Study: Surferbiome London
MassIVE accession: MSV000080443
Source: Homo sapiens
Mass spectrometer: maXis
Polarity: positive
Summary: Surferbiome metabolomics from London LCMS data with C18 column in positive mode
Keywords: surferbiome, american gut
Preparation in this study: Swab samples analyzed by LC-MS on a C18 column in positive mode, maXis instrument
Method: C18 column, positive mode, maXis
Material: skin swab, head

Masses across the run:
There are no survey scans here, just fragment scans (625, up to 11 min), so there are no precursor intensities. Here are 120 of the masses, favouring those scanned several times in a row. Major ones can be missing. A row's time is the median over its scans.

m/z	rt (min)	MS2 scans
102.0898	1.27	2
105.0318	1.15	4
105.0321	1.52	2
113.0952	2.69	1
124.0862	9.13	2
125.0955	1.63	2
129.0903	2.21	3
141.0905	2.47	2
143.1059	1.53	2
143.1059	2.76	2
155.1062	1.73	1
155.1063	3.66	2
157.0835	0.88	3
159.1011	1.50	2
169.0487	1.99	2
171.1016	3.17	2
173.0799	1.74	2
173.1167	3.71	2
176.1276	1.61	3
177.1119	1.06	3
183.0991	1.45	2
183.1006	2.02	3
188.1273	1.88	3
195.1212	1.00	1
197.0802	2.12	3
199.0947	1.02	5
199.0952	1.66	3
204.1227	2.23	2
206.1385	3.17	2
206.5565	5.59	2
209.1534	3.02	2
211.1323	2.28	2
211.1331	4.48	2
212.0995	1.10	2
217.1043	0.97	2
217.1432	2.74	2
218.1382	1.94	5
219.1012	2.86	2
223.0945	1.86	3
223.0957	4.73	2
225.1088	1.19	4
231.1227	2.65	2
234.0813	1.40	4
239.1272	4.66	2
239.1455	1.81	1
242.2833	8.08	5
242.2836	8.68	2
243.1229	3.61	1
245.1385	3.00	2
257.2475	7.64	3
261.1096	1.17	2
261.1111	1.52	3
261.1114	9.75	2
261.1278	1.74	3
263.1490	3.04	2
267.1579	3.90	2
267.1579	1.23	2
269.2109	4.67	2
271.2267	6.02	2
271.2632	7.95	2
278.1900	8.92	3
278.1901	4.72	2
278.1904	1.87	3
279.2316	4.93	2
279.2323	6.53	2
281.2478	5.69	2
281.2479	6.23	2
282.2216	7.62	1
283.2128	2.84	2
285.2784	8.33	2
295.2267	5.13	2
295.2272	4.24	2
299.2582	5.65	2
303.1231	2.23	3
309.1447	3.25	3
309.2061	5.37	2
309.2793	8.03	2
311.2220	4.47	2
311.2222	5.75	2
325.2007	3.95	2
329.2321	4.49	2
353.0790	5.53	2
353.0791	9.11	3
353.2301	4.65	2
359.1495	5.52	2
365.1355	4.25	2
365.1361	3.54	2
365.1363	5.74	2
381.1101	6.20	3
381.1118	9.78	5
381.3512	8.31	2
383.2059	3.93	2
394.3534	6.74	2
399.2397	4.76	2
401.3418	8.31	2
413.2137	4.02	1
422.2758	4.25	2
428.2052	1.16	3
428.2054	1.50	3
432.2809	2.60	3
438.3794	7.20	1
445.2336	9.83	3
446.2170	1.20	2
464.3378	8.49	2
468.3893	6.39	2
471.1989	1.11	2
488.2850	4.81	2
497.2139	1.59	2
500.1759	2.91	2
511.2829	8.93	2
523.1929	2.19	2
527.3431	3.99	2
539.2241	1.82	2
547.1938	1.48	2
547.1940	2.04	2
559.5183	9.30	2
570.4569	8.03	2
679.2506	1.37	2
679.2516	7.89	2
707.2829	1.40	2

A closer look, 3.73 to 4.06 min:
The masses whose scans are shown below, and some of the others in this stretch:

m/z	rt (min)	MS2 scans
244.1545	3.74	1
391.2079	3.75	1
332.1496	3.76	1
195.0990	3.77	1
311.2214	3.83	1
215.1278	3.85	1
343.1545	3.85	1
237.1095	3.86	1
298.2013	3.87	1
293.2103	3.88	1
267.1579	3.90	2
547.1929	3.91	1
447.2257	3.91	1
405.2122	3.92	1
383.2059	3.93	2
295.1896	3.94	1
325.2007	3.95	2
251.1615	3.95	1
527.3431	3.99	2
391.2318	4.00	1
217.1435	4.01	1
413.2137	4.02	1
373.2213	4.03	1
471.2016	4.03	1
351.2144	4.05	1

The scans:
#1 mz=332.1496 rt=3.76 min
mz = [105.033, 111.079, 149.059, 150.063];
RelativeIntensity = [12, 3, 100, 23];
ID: Ion formula probably C18H22NO5+. This scan alone may not settle the call.
Assigned peaks:
  149.059 C9H9O2+
  105.033 C7H5O+

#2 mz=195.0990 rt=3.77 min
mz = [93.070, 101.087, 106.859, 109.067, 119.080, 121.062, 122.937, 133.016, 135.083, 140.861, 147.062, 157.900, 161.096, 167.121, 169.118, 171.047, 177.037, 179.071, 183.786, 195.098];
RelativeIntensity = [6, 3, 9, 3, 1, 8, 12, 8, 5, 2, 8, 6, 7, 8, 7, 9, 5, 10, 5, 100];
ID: Composition C9H16NaO3+; not identified further. This ion alone may not settle the call.

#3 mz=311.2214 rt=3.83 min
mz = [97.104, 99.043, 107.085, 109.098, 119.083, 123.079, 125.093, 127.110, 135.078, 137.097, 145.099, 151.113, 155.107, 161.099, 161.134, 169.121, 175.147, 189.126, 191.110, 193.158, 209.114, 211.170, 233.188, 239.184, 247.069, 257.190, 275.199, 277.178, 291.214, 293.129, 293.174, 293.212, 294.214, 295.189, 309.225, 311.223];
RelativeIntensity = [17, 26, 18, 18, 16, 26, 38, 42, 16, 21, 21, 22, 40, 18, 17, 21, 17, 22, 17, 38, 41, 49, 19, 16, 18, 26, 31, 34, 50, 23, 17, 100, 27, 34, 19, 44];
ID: Likely formula C18H30O4 ([M+H]+, ion C18H31O4+).

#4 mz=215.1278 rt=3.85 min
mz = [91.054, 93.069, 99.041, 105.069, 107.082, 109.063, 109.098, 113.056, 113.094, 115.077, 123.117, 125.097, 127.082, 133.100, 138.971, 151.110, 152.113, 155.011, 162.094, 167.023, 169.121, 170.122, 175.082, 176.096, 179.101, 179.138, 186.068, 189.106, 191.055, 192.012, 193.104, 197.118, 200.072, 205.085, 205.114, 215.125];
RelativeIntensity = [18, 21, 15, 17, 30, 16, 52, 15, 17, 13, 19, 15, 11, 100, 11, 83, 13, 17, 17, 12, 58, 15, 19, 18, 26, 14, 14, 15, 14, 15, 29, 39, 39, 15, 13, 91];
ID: Precursor loses CH2O2 to 169.121, CH2O2 + H2O to 151.110. Candidate ion formulas, none certain: C11H19O4+, score 0.84. The first would be C11H18O4 as [M+H]+. Under C11H19O4+: peaks explained: 169.121 C10H17O2+, 151.110 C10H15O+, 133.100 C10H13+, 123.117 C9H15+, 105.069 C8H9+, 93.069 C7H9+, 91.054 C7H7+. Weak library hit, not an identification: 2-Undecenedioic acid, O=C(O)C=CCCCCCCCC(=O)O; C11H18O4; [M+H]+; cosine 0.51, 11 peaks.

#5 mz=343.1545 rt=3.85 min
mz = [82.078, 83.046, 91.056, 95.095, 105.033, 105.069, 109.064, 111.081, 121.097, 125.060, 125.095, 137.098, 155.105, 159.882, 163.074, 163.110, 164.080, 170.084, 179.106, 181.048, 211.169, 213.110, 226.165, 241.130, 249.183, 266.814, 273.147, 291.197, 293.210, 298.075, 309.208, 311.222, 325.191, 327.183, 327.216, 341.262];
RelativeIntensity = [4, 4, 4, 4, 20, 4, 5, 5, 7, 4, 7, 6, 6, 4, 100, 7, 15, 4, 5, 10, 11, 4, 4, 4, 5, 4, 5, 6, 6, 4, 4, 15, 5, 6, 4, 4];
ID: Likely Di(propylene glycol) dibenzoate, CC(COCC(C)OC(=O)c1ccccc1)OC(=O)c1ccccc1 or a close isomer (C20H22O5, [M+H]+).
Ranked candidates for C20H22O5 [M+H]+:
  Di(propylene glycol) dibenzoate, CC(COCC(C)OC(=O)c1ccccc1)OC(=O)c1ccccc1 0.43
  3-(3-benzoyloxypropoxy)propyl benzoate, O=C(OCCCOCCCOC(=O)c1ccccc1)c1ccccc1 0.06
  2-(2-benzoyloxypropoxy)propyl benzoate, CC(COC(=O)c1ccccc1)OCC(C)OC(=O)c1ccccc1 0.04
  other 0.47
Assigned peaks:
  273.147 C17H21O3+
  181.048 C9H9O4+
  179.106 C11H15O2+
  163.074 C10H11O2+
  125.095 C8H13O+
  109.064 C7H9O+
  105.033 C7H5O+

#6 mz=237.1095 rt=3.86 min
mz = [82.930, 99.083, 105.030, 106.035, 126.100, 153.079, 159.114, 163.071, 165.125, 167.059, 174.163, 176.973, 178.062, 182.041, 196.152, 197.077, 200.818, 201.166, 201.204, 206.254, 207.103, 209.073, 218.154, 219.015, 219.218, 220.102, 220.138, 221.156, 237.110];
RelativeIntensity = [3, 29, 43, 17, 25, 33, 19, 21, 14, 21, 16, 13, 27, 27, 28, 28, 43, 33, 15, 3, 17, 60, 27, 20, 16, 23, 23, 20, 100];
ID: Composition C11H18NaO4+; not identified further. This ion alone may not settle the call. Much of the strong signal is not assigned to this ion.

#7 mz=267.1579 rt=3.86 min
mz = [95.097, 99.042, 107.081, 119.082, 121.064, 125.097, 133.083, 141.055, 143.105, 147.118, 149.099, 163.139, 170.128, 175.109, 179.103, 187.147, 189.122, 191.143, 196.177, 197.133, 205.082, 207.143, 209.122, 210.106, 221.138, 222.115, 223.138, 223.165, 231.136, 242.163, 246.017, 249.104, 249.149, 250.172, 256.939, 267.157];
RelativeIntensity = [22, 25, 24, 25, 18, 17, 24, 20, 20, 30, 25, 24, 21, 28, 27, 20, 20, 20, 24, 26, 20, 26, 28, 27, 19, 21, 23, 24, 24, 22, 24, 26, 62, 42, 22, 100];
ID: Ion formula probably C15H23O4+. This scan alone may not settle the call. Much of the strong signal is not assigned to this ion.

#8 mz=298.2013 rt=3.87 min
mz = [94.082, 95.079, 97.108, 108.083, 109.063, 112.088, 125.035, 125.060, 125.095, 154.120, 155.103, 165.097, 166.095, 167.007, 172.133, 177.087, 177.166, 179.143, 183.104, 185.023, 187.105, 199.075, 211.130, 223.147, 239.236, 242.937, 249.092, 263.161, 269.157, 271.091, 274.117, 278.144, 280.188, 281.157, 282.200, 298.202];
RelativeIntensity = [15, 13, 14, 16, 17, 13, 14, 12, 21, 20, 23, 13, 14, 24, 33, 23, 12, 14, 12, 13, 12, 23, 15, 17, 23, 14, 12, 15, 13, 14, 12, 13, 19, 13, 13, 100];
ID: Ion formula probably C16H28NO4+. Much of the strong signal is not assigned to this ion.

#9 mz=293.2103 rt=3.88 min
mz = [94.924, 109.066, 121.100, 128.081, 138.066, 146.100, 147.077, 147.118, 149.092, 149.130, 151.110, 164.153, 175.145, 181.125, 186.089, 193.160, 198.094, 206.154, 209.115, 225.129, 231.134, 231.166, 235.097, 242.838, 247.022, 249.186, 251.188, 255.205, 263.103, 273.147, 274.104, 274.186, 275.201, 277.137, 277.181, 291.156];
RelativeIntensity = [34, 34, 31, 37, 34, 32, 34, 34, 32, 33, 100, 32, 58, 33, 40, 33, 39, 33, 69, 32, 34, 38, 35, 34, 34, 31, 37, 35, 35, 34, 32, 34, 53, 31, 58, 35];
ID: Ion formula probably C18H29O3+. This scan alone may not settle the call. Much of the strong signal is not assigned to this ion.

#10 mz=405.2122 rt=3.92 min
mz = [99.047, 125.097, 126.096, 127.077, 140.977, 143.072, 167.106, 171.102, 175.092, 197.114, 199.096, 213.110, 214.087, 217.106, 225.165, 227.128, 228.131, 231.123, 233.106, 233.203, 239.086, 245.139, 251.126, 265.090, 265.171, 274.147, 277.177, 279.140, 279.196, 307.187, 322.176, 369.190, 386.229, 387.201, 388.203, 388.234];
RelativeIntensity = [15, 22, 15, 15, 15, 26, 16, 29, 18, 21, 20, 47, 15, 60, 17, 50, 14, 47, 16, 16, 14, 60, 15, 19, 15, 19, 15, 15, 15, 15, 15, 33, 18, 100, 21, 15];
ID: Composition C19H33O9+; not identified further. This scan alone may not settle the call.

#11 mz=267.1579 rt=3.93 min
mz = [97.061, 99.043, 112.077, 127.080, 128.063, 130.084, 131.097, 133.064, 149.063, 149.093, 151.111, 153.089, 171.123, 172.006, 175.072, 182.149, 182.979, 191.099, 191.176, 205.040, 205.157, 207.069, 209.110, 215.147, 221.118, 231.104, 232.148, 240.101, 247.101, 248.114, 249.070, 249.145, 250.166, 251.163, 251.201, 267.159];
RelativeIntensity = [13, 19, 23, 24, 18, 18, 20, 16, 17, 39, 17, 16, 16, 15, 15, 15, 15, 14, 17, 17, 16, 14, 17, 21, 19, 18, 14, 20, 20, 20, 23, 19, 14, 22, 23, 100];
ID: Ion formula probably C15H23O4+. This scan alone may not settle the call. Much of the strong signal is not assigned to this ion.

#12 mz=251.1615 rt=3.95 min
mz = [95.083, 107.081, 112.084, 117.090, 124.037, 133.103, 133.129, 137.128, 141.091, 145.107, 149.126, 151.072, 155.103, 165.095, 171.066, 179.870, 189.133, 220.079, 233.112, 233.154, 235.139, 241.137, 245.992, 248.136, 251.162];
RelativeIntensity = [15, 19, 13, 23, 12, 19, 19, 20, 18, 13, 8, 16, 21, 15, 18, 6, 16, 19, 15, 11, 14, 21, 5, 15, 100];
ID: Ion formula probably C13H24NaO3+.

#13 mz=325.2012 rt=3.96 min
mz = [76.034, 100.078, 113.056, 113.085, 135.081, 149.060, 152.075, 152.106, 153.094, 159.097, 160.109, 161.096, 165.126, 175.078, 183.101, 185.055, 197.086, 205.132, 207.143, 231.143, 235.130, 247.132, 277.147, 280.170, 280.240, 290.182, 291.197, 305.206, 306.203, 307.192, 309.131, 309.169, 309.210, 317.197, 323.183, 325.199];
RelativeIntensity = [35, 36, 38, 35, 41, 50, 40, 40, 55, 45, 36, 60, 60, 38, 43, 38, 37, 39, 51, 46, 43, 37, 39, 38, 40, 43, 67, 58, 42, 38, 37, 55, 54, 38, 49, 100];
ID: Ion formula probably C18H29O5+. This scan alone may not settle the call. Much of the strong signal is not assigned to this ion.

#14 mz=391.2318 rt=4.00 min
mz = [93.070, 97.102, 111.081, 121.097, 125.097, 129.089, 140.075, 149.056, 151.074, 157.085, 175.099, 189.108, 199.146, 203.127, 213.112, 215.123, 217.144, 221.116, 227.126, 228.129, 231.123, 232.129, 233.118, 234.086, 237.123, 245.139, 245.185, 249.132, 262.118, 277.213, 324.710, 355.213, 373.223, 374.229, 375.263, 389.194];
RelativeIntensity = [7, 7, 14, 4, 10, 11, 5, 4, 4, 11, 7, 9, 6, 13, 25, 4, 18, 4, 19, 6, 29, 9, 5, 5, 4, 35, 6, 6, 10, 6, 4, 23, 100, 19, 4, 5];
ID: Ion formula probably C19H35O8+.
Assigned peaks:
  373.223 C19H33O7+
  249.132 C11H21O6+
  231.123 C11H19O5+
  227.126 C12H19O4+
  217.144 C11H21O4+
  213.112 C11H17O4+
  203.127 C10H19O4+
  199.146 C15H19+
  157.085 C8H13O3+
  151.074 C9H11O2+
  129.089 C7H13O2+
  111.081 C7H11O+
  93.070 C7H9+

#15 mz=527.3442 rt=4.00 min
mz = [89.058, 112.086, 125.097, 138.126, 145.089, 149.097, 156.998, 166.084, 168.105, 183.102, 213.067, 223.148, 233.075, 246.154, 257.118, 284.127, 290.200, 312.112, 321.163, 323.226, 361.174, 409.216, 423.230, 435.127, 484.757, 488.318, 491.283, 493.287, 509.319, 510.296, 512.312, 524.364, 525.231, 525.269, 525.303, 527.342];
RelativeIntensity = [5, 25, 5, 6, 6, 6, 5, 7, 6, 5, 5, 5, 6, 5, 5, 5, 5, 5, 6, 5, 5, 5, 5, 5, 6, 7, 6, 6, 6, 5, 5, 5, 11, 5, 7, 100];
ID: Low-mass fragments fit 138.126 C9H16N+, 112.086 C5H10N3+, 89.058 C4H9O2+. Commonly read as 89.058 (polyethylene glycol unit), though other structures fit. No confident formula. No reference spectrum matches.

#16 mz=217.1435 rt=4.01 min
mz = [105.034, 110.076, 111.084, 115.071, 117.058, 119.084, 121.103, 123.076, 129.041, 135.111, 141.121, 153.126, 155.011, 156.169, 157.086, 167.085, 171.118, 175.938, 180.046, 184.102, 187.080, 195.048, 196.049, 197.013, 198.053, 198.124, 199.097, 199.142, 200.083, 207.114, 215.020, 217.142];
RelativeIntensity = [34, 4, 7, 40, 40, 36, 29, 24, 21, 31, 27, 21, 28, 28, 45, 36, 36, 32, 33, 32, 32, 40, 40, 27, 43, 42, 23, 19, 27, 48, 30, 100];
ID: Ion formula probably C11H21O4+. This scan alone may not settle the call. Much of the strong signal is not assigned to this ion.

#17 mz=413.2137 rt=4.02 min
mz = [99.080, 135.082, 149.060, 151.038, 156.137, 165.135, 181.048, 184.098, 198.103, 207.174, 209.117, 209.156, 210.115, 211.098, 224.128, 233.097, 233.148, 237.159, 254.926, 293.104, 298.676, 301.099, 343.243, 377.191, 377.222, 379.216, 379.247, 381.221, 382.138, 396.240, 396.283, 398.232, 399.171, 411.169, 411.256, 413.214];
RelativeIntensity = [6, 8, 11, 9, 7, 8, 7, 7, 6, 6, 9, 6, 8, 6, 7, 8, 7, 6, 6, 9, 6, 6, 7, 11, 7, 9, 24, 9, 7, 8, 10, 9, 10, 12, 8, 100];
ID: Ion formula probably C19H34NaO8+. This ion alone may not settle the call.

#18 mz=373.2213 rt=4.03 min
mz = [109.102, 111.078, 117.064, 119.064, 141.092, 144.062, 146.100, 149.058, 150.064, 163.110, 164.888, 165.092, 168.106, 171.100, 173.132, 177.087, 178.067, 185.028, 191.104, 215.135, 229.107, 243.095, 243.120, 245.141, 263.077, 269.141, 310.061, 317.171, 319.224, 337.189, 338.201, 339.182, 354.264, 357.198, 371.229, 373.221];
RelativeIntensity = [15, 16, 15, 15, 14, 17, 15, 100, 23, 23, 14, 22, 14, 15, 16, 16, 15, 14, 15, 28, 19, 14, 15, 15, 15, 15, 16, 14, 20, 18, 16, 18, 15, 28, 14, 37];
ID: Ion formula probably C19H33O7+. This ion alone may not settle the call. Much of the strong signal is not assigned to this ion.

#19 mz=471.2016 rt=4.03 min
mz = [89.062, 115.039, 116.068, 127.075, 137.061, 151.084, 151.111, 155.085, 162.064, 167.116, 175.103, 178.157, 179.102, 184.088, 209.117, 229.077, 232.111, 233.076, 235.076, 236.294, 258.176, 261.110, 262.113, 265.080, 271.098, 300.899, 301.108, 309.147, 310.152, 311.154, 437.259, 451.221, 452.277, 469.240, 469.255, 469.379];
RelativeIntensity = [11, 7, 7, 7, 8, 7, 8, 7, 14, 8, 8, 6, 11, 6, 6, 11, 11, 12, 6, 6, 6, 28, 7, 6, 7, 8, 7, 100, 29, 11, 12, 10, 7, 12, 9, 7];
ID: Ion formula probably C24H32NaO8+. This scan alone may not settle the call.
Assigned peaks:
  301.108 C17H17O5+
  235.076 C7H16NaO7+
  209.117 C12H17O3+
  155.085 C12H11+
  151.111 C10H15O+
  127.075 C7H11O2+
  115.039 C5H7O3+

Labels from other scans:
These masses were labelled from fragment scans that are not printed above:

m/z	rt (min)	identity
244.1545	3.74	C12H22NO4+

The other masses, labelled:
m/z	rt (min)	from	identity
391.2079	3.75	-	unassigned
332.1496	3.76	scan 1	tentatively C18H22NO5+
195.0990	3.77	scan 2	probably C9H16NaO3+
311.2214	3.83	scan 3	probably C18H30O4 [M+H]+
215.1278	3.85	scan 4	unassigned
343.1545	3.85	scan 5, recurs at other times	likely Di(propylene glycol) dibenzoate or an isomer, C20H22O5 [M+H]+, usually a lab contaminant (perhaps background, or a peak's tail)
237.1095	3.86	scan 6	probably C11H18NaO4+ (the spectrum may be mixed)
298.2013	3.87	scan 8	tentatively C16H28NO4+ (the spectrum may be mixed)
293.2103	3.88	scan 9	tentatively C18H29O3+ (the spectrum may be mixed)
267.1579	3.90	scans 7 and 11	tentatively C15H23O4+ (the spectrum may be mixed)
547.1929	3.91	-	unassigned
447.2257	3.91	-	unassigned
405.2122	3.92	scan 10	probably C19H33O9+
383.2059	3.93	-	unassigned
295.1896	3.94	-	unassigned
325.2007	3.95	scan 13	tentatively C18H29O5+ (the spectrum may be mixed)
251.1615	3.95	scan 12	tentatively C13H24NaO3+
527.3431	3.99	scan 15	unassigned
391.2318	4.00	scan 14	tentatively C19H35O8+
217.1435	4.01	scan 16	tentatively C11H21O4+ (the spectrum may be mixed)
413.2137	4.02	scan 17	tentatively C19H34NaO8+
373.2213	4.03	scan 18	tentatively C19H33O7+ (the spectrum may be mixed)
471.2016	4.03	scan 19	tentatively C24H32NaO8+
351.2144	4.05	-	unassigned